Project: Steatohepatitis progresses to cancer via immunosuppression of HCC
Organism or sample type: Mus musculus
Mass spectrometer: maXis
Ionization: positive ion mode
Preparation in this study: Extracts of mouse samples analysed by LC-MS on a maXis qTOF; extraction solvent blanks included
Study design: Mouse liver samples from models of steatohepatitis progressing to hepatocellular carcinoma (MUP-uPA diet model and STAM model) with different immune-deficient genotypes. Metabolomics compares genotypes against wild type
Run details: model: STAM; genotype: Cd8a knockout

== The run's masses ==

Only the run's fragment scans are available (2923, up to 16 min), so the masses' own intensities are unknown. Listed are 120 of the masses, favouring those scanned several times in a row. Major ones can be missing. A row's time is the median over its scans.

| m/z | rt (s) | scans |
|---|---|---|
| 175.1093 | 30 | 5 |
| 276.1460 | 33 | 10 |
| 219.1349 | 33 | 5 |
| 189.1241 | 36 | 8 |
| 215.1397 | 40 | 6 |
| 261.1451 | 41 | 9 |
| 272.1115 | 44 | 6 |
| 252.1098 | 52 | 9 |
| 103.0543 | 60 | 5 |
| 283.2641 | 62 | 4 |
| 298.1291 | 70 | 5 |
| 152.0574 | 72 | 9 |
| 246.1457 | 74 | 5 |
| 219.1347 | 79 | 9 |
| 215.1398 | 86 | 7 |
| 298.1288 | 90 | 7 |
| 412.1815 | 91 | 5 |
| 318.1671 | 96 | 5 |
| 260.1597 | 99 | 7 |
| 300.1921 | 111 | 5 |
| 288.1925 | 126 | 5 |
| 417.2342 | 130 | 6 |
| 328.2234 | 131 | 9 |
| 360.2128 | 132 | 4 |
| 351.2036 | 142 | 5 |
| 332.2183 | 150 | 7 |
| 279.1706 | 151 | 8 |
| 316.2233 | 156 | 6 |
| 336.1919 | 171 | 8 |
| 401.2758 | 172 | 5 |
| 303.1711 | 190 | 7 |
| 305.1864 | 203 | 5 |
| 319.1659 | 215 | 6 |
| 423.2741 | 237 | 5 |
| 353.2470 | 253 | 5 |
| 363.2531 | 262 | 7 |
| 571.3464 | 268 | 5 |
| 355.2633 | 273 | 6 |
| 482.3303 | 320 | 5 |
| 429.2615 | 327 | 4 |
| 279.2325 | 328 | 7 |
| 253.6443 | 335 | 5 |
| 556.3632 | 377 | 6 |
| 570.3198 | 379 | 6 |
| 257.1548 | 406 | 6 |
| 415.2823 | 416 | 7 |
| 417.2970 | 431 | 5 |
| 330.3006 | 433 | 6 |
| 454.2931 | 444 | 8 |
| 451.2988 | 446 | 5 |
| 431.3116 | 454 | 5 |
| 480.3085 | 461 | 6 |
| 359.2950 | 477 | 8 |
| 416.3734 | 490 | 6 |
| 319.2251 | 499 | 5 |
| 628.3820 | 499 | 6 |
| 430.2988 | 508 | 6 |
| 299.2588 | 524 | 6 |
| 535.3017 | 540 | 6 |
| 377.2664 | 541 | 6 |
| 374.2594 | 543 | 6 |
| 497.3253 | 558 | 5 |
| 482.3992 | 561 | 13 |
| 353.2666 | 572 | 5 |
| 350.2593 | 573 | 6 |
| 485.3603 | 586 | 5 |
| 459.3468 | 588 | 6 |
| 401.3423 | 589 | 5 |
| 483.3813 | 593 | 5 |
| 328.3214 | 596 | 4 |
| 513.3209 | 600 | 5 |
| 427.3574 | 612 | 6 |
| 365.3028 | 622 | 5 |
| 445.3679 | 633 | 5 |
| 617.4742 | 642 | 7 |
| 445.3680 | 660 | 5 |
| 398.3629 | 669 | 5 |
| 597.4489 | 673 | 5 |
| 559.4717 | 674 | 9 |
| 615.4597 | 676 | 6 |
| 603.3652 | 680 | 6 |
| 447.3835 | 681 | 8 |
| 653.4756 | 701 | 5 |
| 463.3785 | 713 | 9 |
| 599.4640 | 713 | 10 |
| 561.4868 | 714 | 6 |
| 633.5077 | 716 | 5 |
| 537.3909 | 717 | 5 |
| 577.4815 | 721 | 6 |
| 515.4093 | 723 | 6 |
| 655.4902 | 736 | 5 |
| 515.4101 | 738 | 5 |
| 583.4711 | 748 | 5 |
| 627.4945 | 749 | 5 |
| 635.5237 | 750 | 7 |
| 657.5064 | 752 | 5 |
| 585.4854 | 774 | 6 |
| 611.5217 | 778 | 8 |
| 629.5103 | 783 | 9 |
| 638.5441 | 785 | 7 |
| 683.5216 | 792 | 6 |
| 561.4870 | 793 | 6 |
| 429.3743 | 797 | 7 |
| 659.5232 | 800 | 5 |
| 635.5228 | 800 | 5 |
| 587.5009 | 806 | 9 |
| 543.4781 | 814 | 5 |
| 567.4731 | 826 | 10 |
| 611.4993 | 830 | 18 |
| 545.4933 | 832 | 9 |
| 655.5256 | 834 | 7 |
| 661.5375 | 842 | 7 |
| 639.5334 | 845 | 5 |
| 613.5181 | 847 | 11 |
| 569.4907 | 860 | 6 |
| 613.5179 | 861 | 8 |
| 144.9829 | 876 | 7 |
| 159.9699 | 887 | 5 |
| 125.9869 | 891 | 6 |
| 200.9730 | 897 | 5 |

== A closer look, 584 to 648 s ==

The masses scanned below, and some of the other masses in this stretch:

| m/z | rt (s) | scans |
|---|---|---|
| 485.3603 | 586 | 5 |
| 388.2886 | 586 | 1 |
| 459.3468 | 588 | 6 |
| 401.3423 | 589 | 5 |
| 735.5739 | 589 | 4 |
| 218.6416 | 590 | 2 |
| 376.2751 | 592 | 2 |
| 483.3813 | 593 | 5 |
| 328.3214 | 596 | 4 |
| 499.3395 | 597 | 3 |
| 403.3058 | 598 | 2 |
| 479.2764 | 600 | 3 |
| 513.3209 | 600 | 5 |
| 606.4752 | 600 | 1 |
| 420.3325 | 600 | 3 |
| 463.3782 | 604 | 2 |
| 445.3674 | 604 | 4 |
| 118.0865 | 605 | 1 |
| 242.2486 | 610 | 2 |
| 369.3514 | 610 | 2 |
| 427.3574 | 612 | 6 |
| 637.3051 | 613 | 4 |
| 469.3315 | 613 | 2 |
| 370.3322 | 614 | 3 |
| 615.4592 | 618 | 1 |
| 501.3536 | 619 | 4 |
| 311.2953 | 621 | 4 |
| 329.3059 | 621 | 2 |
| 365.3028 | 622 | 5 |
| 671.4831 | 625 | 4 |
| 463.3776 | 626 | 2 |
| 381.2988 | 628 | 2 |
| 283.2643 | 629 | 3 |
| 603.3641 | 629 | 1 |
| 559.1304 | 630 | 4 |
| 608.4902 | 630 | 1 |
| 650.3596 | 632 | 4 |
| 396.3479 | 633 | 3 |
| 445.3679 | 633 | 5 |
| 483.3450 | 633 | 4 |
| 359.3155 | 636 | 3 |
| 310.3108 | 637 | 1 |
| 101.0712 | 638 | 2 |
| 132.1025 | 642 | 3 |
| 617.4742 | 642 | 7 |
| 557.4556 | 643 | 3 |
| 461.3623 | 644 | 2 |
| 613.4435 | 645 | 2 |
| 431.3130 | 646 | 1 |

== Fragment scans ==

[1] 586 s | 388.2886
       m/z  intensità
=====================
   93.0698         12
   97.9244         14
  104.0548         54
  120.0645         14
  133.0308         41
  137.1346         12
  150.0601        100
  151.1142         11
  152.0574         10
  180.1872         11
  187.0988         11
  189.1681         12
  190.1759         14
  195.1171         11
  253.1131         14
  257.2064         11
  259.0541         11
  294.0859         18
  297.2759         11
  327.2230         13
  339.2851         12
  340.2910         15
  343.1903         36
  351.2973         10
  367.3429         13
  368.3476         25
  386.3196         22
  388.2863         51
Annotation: Assigned ions: 133.0308 C5H9O2S+, 120.0645 C4H10NO3+, 93.0698 C7H9+. Ion formula C21H42NO3S+; adduct and structure open. Much of the strong signal is not assigned to this ion.

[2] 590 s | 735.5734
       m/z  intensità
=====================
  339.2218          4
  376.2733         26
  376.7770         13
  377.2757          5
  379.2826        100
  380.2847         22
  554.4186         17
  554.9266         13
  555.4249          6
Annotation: Ion formula C42H80NaO8+; adduct and structure open. Estimated probability 0.95.

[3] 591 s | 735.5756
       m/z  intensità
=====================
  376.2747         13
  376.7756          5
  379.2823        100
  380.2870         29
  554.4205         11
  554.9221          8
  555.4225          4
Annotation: Ion formula C42H80NaO8+; adduct and structure open. Estimated probability 0.95. Likely class: Glycerolipids.

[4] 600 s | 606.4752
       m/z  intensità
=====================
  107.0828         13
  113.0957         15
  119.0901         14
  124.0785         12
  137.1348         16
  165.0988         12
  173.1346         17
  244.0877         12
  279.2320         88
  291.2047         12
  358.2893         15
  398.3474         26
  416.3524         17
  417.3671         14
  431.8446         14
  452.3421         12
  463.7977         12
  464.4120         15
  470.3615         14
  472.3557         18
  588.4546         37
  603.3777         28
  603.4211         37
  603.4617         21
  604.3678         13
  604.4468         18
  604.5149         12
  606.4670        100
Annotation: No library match. Formula: undetermined. Fragments with one fitting formula: 113.0957 C7H13O+.

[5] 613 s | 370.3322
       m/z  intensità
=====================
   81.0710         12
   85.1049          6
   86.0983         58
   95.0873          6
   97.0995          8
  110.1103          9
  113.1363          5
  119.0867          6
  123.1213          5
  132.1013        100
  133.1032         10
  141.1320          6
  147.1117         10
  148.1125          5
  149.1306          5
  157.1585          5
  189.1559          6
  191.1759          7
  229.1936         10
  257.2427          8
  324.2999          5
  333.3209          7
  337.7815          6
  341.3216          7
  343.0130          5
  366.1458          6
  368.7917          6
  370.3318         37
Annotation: Fragment formulas: 157.1585 C10H21O+, 132.1013 C6H14NO2+. Ion formula C22H44NO3+; adduct and structure open. Estimated probability 0.99.

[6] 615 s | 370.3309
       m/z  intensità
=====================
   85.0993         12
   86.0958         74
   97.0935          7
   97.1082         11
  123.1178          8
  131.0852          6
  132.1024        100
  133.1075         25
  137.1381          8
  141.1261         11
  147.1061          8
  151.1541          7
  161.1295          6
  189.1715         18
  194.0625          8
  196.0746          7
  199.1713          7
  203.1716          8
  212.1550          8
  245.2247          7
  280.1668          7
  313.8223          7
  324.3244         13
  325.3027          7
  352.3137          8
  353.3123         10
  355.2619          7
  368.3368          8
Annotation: Peaks explained: 324.3244 C21H42NO+, 132.1024 C6H14NO2+, 131.0852 C10H11+, 86.0958 C5H12N+. Ion formula C22H44NO3+; adduct and structure open. Estimated probability 0.99.

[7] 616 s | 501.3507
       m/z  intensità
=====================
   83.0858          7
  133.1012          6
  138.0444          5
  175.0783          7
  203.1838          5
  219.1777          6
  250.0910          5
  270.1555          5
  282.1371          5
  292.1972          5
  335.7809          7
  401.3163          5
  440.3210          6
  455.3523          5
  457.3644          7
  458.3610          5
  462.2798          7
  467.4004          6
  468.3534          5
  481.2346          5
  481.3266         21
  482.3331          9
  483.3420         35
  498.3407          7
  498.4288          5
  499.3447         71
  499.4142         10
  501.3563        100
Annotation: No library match. Formula: undetermined. Fragments with one fitting formula: 133.1012 C10H13+, 83.0858 C6H11+.

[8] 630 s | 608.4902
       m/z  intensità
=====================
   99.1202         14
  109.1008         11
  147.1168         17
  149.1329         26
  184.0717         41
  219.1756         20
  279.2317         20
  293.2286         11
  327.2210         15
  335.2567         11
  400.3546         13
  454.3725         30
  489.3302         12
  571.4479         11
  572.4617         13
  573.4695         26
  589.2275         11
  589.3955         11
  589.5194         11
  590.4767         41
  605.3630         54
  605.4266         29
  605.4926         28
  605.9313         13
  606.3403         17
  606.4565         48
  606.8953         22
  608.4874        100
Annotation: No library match. Formula: undetermined. Fragments with one fitting formula: 149.1329 C11H17+, 147.1168 C11H15+, 109.1008 C8H13+.

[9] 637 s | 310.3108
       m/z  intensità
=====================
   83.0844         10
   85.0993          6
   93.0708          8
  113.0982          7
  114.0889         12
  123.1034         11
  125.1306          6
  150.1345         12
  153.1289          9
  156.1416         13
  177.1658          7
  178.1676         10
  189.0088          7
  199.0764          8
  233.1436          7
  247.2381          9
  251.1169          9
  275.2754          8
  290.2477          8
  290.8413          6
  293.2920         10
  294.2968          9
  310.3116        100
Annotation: Ion formula C20H40NO+; adduct and structure open. A better scan would help confirm this.

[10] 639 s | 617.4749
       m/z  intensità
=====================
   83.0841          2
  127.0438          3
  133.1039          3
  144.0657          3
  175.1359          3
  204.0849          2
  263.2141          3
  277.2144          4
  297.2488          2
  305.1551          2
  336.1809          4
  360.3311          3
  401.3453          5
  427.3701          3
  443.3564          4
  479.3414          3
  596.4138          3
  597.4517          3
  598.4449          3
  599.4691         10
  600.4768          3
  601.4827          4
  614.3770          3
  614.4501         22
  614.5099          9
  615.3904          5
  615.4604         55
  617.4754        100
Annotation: Tentative composition C36H66NaO6+.

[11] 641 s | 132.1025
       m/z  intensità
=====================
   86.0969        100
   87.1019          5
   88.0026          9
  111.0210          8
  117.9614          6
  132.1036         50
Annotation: Likely Leucine, CC(C)CC(N)C(=O)O or a close isomer (C6H13NO2, [M+H]+). Estimated probability 0.71. Likely class: Carboxylic acids and derivatives.

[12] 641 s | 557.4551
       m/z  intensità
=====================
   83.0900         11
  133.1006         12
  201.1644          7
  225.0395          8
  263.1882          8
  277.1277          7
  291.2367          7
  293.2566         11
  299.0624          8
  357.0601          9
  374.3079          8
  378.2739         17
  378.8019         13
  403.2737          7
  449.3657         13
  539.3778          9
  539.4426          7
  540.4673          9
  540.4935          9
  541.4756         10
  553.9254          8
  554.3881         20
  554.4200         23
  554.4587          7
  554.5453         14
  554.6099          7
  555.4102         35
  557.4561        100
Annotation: Tentative composition C36H61O4+. A better scan would help confirm this.

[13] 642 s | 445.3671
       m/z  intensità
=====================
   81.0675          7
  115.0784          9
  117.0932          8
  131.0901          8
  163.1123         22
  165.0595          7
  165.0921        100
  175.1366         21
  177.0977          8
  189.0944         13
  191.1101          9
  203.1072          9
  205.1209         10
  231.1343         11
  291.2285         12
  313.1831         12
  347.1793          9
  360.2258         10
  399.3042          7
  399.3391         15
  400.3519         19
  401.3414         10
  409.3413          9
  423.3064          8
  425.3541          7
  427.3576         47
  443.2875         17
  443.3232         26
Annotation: Assigned ions: 427.3576 C29H47O2+, 401.3414 C27H45O2+, 163.1123 C11H15O+. Tentative composition C29H49O3+.

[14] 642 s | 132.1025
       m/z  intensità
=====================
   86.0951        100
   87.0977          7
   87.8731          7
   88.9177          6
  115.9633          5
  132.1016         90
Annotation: Tentative composition C6H14NO2+. A better scan would help confirm this.

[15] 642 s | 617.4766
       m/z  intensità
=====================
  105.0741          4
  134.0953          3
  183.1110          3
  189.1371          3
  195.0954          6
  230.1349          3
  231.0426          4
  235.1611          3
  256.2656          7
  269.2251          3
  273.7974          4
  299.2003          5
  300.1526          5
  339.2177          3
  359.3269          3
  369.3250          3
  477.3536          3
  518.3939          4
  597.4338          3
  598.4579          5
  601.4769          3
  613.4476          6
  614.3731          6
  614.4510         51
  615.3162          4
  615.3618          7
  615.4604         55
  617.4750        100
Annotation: Tentative composition C36H66NaO6+. A better scan would help confirm this.

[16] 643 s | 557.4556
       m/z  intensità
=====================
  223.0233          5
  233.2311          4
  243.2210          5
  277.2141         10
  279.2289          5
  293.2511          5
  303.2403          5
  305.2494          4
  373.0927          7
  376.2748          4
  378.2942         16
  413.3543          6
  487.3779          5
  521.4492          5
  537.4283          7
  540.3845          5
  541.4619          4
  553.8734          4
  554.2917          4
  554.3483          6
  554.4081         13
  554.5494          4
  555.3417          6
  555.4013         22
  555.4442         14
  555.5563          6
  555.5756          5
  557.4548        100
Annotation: Tentative composition C36H61O4+. A better scan would help confirm this.

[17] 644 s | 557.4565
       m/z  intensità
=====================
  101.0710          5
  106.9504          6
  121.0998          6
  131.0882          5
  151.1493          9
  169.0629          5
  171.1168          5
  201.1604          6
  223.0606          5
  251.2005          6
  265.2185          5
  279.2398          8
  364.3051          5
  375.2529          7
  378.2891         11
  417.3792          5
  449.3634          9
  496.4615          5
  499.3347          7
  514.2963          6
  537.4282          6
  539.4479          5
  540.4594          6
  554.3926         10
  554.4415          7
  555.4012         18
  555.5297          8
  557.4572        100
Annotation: Fragments: 449.3634 C28H49O4+, 375.2529 C23H35O4+, 251.2005 C16H27O2+. Tentative composition C36H61O4+.

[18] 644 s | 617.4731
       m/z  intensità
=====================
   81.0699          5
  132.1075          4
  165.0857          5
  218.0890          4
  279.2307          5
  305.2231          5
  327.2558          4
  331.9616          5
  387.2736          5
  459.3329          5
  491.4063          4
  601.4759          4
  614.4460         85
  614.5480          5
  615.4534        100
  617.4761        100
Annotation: Tentative composition C36H66NaO6+. A better scan would help confirm this.

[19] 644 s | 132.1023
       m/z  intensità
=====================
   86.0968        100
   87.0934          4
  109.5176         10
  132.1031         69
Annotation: Likely formula C6H13NO2 ([M+H]+, ion C6H14NO2+). Estimated probability 0.99. Likely class: Carboxylic acids and derivatives.
Possible structures for C6H13NO2 [M+H]+ (probability):
  Leucine, CC(C)CC(N)C(=O)O, p=0.11
  Isoleucine, CCC(C)C(N)C(=O)O, p=0.04
  none of these, p=0.85

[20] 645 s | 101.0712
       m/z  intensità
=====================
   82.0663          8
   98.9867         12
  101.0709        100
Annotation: Tentative composition C4H9N2O+. A better scan would help confirm this.

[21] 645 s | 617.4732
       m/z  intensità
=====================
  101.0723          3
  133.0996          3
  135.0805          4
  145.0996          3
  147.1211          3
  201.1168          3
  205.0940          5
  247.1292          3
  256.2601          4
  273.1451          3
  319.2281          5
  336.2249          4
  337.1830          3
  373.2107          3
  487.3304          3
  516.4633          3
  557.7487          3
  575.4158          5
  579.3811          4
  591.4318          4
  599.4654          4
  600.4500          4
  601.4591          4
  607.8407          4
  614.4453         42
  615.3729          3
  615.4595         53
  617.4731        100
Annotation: Tentative composition C36H66NaO6+. A better scan would help confirm this.

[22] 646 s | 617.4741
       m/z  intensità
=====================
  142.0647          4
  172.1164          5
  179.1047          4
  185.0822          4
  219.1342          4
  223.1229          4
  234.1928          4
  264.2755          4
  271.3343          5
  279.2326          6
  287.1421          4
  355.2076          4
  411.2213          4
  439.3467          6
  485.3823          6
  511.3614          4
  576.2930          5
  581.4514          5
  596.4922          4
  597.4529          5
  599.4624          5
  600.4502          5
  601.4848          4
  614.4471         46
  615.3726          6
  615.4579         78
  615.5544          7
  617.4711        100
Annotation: Tentative composition C36H66NaO6+. A better scan would help confirm this.

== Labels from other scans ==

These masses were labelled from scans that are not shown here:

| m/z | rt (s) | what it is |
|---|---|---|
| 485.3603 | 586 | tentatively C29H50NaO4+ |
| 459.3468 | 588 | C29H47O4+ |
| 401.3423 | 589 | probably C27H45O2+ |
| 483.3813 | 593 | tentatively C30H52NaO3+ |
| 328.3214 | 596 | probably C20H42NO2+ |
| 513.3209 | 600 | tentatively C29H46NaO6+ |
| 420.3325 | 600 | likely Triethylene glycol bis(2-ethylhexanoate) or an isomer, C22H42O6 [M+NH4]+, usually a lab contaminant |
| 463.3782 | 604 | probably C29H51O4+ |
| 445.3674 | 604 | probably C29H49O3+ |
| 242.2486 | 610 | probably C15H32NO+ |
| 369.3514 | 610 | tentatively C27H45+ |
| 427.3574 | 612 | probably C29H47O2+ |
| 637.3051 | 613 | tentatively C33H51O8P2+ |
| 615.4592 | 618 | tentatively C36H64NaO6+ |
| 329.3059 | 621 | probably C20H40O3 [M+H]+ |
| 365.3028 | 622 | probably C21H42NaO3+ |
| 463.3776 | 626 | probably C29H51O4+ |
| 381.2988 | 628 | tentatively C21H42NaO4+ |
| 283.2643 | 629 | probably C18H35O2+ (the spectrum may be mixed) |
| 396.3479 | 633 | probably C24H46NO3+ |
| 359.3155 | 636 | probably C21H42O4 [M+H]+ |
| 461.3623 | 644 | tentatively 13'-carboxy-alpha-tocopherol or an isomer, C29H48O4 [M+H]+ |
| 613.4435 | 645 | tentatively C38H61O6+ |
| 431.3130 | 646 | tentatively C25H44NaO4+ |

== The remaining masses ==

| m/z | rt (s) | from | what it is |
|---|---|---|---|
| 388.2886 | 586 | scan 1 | probably C21H42NO3S+ (the spectrum may be mixed) |
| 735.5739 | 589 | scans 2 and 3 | C42H80NaO8+ |
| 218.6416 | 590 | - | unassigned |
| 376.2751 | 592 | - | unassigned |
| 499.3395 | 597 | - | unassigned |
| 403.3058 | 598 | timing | probably [M+H]+ of the molecule that gives 420.3325 (likely Triethylene glycol bis(2-ethylhexanoate) or an isomer), usually a lab contaminant |
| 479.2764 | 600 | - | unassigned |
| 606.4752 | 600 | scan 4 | unassigned |
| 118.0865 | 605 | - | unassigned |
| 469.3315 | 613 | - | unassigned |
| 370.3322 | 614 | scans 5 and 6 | C22H44NO3+ |
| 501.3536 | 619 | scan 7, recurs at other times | unassigned (perhaps background, or a peak's tail) |
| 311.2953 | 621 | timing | probably [M+H-H2O]+ of the molecule that gives 329.3059 (C20H40O3) |
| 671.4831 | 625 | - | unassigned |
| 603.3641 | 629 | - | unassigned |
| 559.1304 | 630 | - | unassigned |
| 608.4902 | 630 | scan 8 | unassigned |
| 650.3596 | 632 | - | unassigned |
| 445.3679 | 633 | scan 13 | tentatively C29H49O3+ |
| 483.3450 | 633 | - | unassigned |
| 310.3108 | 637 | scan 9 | probably C20H40NO+ |
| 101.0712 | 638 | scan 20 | tentatively C4H9N2O+ |
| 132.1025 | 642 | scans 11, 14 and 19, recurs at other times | likely Leucine or an isomer, C6H13NO2 [M+H]+ (perhaps background, or a peak's tail) |
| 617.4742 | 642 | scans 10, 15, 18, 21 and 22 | tentatively C36H66NaO6+ |
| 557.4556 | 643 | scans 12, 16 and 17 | tentatively C36H61O4+ |

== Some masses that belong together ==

- At 600 s, 2 masses probably come from one molecule, likely Triethylene glycol bis(2-ethylhexanoate) or an isomer (C22H42O6), usually a lab contaminant: 420.3325 [M+NH4]+ and 403.3058 [M+H]+.
- At 621 s, 2 masses probably come from one molecule, C20H40O3: 329.3059 [M+H]+ and 311.2953 [M+H-H2O]+.